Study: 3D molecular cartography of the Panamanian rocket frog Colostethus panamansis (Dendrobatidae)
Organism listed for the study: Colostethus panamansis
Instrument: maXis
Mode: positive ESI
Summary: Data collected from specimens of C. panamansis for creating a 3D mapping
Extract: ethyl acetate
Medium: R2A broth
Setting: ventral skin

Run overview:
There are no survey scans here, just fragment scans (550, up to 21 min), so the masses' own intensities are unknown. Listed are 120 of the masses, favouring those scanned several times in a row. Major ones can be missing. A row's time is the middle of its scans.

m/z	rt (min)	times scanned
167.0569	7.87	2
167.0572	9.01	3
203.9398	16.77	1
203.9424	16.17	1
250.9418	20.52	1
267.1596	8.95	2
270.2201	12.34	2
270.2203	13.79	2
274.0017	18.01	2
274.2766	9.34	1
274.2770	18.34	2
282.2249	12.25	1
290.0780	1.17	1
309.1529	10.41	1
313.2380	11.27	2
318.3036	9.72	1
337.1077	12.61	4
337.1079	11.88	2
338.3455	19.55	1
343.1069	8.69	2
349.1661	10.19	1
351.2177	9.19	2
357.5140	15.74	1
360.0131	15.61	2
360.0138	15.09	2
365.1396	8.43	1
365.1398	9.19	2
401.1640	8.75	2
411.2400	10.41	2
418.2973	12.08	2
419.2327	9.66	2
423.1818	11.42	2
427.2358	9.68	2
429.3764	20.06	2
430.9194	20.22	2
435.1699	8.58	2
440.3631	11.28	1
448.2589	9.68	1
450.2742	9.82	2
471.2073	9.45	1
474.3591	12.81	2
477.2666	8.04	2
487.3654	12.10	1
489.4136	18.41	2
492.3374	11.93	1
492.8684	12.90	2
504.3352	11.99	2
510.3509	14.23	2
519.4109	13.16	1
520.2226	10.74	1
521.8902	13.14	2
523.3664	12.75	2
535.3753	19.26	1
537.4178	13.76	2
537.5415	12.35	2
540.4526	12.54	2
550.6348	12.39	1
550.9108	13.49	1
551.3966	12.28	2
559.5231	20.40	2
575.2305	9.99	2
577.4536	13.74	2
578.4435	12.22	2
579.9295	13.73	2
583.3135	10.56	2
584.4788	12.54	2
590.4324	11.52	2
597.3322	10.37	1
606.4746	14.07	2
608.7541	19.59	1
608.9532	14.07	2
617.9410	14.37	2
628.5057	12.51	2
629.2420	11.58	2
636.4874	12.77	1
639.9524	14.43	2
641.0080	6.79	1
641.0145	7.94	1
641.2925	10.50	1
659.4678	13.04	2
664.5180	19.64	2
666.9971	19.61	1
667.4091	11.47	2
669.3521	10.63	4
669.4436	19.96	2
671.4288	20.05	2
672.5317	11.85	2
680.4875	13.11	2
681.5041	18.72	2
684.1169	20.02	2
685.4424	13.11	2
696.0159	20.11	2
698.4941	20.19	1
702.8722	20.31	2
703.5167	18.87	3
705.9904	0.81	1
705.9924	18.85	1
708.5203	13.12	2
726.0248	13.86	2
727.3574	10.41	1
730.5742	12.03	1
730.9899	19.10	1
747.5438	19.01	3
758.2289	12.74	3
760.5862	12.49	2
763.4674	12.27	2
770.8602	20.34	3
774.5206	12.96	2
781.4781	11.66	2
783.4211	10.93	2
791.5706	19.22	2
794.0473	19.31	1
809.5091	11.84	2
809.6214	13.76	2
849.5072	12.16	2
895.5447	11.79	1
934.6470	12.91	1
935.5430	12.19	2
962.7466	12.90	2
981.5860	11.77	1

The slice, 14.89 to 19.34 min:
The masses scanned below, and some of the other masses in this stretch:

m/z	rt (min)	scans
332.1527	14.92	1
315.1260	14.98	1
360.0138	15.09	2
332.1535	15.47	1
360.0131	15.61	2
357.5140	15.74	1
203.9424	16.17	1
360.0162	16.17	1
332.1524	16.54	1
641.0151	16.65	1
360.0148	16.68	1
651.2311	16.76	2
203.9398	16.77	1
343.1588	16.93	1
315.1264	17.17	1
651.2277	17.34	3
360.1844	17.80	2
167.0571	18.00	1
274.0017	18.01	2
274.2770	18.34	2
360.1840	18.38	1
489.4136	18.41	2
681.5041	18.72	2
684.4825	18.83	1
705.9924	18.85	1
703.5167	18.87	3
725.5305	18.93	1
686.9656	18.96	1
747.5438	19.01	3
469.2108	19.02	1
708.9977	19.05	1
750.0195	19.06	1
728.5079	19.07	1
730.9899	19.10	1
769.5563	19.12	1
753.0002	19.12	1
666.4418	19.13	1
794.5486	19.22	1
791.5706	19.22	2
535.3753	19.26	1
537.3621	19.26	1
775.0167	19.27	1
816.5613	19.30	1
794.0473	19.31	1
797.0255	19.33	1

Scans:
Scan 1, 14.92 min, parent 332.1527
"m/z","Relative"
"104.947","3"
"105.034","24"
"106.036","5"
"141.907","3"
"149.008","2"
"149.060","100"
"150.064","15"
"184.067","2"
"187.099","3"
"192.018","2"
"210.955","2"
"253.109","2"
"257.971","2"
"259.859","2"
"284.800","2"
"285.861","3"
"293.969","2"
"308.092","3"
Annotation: Tentatively Diethylene glycol dibenzoate, O=C(OCCOCCOC(=O)c1ccccc1)c1ccccc1 (C18H18O5, [M+NH4]+). This scan alone may not settle the call. Estimated probability 0.64.
Fragment ions: 105.034 = C7H5O+; 149.060 = C9H9O2+
Candidates for C18H18O5 [M+NH4]+, with the chance of each: Diethylene glycol dibenzoate, O=C(OCCOCCOC(=O)c1ccccc1)c1ccccc1 (0.64); not listed (0.36)

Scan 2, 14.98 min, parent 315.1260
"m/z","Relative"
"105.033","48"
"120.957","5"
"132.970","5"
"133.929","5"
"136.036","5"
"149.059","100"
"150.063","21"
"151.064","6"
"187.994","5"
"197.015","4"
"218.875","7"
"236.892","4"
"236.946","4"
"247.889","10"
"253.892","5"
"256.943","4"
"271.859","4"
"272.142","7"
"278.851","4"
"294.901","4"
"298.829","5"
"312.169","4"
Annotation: Likely Diethylene glycol dibenzoate, O=C(OCCOCCOC(=O)c1ccccc1)c1ccccc1 or a close isomer (C18H18O5, [M+H]+). Estimated probability 0.85.
Fragment ions: 105.033 = C7H5O+; 149.059 = C9H9O2+
Candidates for C18H18O5 [M+H]+, with the chance of each: Diethylene glycol dibenzoate, O=C(OCCOCCOC(=O)c1ccccc1)c1ccccc1 (0.42); not listed (0.58)

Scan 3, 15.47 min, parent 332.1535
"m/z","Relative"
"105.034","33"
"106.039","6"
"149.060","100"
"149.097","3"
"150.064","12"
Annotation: Ion formula probably C18H22NO5+. Another ion of the same compound would help confirm this. Estimated probability 0.54.
Fragment ions: 105.034 = C7H5O+; 149.060 = C9H9O2+

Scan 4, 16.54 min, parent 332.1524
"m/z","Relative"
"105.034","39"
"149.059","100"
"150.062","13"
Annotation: Likely Diethylene glycol dibenzoate, O=C(OCCOCCOC(=O)c1ccccc1)c1ccccc1 or a close isomer (C18H18O5, [M+NH4]+). Estimated probability 0.89. Class: Benzene and substituted derivatives.
Fragment ions: 105.034 = C7H5O+; 149.059 = C9H9O2+
Candidates for C18H18O5 [M+NH4]+, with the chance of each: Diethylene glycol dibenzoate, O=C(OCCOCCOC(=O)c1ccccc1)c1ccccc1 (0.49); not listed (0.51)

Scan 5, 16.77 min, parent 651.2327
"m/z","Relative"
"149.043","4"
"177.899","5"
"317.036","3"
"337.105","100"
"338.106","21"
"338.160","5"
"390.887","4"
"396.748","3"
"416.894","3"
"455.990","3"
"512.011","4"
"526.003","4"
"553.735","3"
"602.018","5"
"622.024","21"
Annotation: Formula candidates: C31H39O15+, score 0.16.

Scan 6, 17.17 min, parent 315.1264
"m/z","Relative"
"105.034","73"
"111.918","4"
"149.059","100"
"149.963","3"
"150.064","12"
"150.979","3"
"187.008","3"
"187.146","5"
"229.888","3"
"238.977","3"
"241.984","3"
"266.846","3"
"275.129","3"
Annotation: Likely Diethylene glycol dibenzoate, O=C(OCCOCCOC(=O)c1ccccc1)c1ccccc1 or a close isomer (C18H18O5, [M+H]+). Estimated probability 0.88.
Fragment ions: 105.034 = C7H5O+; 149.059 = C9H9O2+
Candidates for C18H18O5 [M+H]+, with the chance of each: Diethylene glycol dibenzoate, O=C(OCCOCCOC(=O)c1ccccc1)c1ccccc1 (0.44); not listed (0.56)

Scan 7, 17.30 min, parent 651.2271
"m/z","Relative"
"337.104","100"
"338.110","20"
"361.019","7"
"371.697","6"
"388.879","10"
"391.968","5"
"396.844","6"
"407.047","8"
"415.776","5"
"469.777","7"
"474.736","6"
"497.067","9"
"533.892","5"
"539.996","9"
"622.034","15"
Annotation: Ion formula probably C36H36NaO10+. This scan alone may not settle the call. Estimated probability 0.69.

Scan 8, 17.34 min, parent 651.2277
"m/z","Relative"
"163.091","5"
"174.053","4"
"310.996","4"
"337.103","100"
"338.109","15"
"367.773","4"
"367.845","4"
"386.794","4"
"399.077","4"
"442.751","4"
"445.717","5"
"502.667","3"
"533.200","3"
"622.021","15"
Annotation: Ion formula probably C36H36NaO10+. This scan alone may not settle the call. Estimated probability 0.63.

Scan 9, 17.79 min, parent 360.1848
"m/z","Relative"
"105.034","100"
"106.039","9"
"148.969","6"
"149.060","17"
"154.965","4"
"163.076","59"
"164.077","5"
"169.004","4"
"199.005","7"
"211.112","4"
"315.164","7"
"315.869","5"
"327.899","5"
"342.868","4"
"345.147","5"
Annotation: Ion formula probably C20H26NO5+. Estimated probability 0.63.
Fragment ions: 105.034 = C7H5O+; 149.060 = C9H9O2+; 163.076 = C10H11O2+; 211.112 = C15H15O+
Candidates for C20H22O5 [M+NH4]+, with the chance of each: Di(propylene glycol) dibenzoate, CC(COCC(C)OC(=O)c1ccccc1)OC(=O)c1ccccc1 (0.29); 2-(2-benzoyloxypropoxy)propyl benzoate, CC(COC(=O)c1ccccc1)OCC(C)OC(=O)c1ccccc1 (0.19); 2-(1-benzoyloxypropan-2-yloxy)propyl benzoate, CC(COC(=O)c1ccccc1)OC(C)COC(=O)c1ccccc1 (0.06); 3-(3-benzoyloxypropoxy)propyl benzoate, O=C(OCCCOCCCOC(=O)c1ccccc1)c1ccccc1 (0.04); not listed (0.42)

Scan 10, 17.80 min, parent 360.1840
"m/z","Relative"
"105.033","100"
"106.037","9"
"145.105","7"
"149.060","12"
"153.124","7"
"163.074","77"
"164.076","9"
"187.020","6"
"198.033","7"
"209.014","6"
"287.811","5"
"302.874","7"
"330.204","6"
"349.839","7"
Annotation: Formula candidates: C17H30NO5S+, score 0.25.

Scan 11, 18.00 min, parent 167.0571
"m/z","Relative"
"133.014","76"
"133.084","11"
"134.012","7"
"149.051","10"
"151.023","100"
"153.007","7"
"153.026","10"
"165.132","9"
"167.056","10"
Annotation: Ion formula probably C5H11O6+. This scan alone may not settle the call. Estimated probability 0.69.
Fragment ions: 133.014 = C4H5O5+; 151.023 = C4H7O6+ (loss of CH4); 167.056 = C5H11O6+ precursor

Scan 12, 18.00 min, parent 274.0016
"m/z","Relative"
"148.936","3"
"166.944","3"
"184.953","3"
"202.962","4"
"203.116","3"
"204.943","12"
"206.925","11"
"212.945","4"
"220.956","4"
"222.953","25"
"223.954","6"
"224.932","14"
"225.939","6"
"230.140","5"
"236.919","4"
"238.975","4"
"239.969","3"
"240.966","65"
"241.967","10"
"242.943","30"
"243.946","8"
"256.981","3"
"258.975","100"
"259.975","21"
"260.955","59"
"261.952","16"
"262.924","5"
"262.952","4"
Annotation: Reads as inorganic or metal-containing ion. Estimated probability 0.80.

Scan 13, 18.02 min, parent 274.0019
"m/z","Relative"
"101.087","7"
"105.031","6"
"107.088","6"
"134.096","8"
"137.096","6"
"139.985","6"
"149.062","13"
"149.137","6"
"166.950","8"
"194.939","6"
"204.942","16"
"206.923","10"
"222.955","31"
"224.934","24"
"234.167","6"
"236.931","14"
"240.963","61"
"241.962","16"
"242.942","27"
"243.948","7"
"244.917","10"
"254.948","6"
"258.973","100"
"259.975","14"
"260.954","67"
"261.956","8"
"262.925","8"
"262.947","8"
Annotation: Reads as inorganic or metal-containing ion. Estimated probability 0.80.

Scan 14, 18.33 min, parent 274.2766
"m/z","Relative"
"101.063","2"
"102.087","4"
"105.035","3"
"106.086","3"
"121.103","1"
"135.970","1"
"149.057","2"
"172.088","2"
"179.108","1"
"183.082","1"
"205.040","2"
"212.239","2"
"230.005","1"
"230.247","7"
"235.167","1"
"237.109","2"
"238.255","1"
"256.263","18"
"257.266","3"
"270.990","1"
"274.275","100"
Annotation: Ion formula probably C16H36NO2+. Estimated probability 0.59.
Fragment ions: 106.086 = C4H12NO2+; 212.239 = C14H30N+ (loss of C2H6O2); 230.247 = C14H32NO+ (loss of C2H4O); 238.255 = C16H32N+ (loss of 2 H2O); 256.263 = C16H34NO+ (loss of H2O); 274.275 = C16H36NO2+ precursor

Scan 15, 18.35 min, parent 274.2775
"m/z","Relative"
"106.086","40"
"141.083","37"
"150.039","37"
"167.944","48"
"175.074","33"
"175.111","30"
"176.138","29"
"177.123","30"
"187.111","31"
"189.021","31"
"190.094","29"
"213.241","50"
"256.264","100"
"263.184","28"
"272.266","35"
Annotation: Ion formula probably C16H36NO2+. This scan alone may not settle the call.

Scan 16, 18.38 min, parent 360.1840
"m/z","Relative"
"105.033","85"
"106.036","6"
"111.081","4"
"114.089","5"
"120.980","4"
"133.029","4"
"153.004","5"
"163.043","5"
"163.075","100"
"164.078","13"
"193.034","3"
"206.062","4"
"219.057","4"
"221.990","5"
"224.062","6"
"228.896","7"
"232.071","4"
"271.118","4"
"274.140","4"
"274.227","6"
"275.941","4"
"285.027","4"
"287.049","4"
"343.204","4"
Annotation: Likely Di(propylene glycol) dibenzoate, CC(COCC(C)OC(=O)c1ccccc1)OC(=O)c1ccccc1 or a close isomer (C20H22O5, [M+NH4]+). Estimated probability 0.80.
Fragment ions: 105.033 = C7H5O+; 163.075 = C10H11O2+
Candidates for C20H22O5 [M+NH4]+, with the chance of each: Di(propylene glycol) dibenzoate, CC(COCC(C)OC(=O)c1ccccc1)OC(=O)c1ccccc1 (0.33); 2-(2-benzoyloxypropoxy)propyl benzoate, CC(COC(=O)c1ccccc1)OCC(C)OC(=O)c1ccccc1 (0.14); 2-(1-benzoyloxypropan-2-yloxy)propyl benzoate, CC(COC(=O)c1ccccc1)OC(C)COC(=O)c1ccccc1 (0.06); 3-(3-benzoyloxypropoxy)propyl benzoate, O=C(OCCCOCCCOC(=O)c1ccccc1)c1ccccc1 (0.04); not listed (0.43)

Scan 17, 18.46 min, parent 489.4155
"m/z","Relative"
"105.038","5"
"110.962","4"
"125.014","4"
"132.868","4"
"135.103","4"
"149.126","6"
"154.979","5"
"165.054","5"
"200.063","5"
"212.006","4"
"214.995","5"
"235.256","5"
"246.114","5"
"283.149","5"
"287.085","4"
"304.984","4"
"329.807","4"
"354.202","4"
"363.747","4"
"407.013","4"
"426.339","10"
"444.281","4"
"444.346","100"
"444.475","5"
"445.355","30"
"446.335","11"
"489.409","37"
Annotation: Formula candidates: C28H57O6+, score 0.17.

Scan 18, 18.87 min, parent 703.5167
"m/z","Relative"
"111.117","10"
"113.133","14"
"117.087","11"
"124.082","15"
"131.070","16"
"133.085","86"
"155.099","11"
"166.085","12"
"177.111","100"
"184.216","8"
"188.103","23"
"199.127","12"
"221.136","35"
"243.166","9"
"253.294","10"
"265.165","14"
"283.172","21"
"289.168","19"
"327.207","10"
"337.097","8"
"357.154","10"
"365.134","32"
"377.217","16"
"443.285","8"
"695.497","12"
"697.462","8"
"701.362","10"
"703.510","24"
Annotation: By mass alone: 113.133 C8H17+, 111.117 C8H15+.

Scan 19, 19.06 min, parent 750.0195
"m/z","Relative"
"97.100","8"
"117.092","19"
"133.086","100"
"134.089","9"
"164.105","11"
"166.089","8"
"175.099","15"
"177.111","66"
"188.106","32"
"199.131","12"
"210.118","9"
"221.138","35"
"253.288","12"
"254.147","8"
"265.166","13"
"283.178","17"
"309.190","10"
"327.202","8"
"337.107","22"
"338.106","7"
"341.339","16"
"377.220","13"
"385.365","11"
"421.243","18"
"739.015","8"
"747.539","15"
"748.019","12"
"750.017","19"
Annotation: By mass alone: 97.100 C7H13+.

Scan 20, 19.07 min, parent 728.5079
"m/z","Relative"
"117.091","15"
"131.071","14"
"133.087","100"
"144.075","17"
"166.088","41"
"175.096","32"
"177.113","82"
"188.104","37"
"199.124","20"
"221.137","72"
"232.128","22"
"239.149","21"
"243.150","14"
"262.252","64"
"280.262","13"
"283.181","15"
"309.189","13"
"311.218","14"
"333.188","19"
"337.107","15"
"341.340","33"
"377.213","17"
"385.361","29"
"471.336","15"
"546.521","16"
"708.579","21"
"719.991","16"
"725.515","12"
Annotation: By mass alone: 144.075 C5H10N3O2+.

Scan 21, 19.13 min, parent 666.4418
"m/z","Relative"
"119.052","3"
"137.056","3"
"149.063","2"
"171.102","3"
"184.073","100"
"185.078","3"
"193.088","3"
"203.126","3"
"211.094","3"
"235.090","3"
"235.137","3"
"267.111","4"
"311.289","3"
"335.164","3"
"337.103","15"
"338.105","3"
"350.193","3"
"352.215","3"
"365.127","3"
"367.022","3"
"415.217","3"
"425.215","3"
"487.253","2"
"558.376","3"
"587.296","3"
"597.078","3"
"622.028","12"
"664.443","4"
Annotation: Ion formula probably C33H65NO10P+. This scan alone may not settle the call. Estimated probability 0.64.
Fragment ions: 184.073 = C5H15NO4P+

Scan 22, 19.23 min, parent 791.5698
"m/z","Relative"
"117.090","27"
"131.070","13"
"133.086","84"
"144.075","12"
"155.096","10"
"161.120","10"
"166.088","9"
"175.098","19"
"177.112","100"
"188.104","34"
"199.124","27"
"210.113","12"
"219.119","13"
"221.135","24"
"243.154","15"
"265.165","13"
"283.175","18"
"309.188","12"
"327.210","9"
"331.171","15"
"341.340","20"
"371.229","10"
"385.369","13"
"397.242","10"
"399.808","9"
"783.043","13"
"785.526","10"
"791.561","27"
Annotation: By mass alone: 144.075 C5H10N3O2+.

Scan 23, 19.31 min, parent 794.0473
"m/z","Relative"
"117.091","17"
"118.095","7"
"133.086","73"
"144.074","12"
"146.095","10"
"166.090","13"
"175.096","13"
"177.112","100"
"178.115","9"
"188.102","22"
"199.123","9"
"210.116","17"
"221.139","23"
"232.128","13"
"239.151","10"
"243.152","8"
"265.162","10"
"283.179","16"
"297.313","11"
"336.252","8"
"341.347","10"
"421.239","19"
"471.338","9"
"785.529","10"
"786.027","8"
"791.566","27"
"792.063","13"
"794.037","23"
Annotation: Unassigned.

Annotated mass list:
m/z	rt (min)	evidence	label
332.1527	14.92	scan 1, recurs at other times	tentatively Diethylene glycol dibenzoate, C18H18O5 [M+NH4]+, usually a lab contaminant (perhaps background, or a peak's tail)
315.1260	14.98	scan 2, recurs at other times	likely Diethylene glycol dibenzoate or an isomer, C18H18O5 [M+H]+, usually a lab contaminant (perhaps background, or a peak's tail)
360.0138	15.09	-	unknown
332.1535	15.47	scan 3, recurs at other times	tentatively C18H22NO5+ (perhaps background, or a peak's tail)
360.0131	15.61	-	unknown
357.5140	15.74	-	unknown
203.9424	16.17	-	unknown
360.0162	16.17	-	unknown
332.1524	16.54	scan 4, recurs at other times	likely Diethylene glycol dibenzoate or an isomer, C18H18O5 [M+NH4]+, usually a lab contaminant (perhaps background, or a peak's tail)
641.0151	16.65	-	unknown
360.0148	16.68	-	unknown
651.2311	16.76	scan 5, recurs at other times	unknown (perhaps background, or a peak's tail)
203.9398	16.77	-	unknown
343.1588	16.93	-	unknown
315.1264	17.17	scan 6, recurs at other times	likely Diethylene glycol dibenzoate or an isomer, C18H18O5 [M+H]+, usually a lab contaminant (perhaps background, or a peak's tail)
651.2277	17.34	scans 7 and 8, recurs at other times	tentatively C36H36NaO10+ (perhaps background, or a peak's tail)
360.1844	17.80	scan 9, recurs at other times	tentatively C20H26NO5+ (perhaps background, or a peak's tail)
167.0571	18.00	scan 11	tentatively C5H11O6+
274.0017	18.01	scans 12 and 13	probably an inorganic or metal-containing ion
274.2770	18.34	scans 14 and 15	tentatively C16H36NO2+
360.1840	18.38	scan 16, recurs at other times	likely Di(propylene glycol) dibenzoate or an isomer, C20H22O5 [M+NH4]+, usually a lab contaminant (perhaps background, or a peak's tail)
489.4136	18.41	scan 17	unknown
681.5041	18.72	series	likely a PEG-type polymer or detergent, in a series with steps of C2H4O
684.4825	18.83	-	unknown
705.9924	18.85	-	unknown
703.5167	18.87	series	likely a PEG-type polymer or detergent, in a series with steps of C2H4O
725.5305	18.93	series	likely a PEG-type polymer or detergent, in a series with steps of C2H4O
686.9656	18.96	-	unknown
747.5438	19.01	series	likely a PEG-type polymer or detergent, in a series with steps of C2H4O
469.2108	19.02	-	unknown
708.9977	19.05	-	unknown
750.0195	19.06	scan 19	unknown
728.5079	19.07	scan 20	unknown
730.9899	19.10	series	likely a PEG-type polymer or detergent, in a series with steps of C2H4O
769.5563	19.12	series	likely a PEG-type polymer or detergent, in a series with steps of C2H4O
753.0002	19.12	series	likely a PEG-type polymer or detergent, in a series with steps of C2H4O
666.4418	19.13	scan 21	tentatively C33H65NO10P+
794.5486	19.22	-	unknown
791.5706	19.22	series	likely a PEG-type polymer or detergent, in a series with steps of C2H4O
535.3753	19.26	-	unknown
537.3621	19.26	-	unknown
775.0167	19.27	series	likely a PEG-type polymer or detergent, in a series with steps of C2H4O
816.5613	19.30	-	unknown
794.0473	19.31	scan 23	unknown
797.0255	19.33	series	likely a PEG-type polymer or detergent, in a series with steps of C2H4O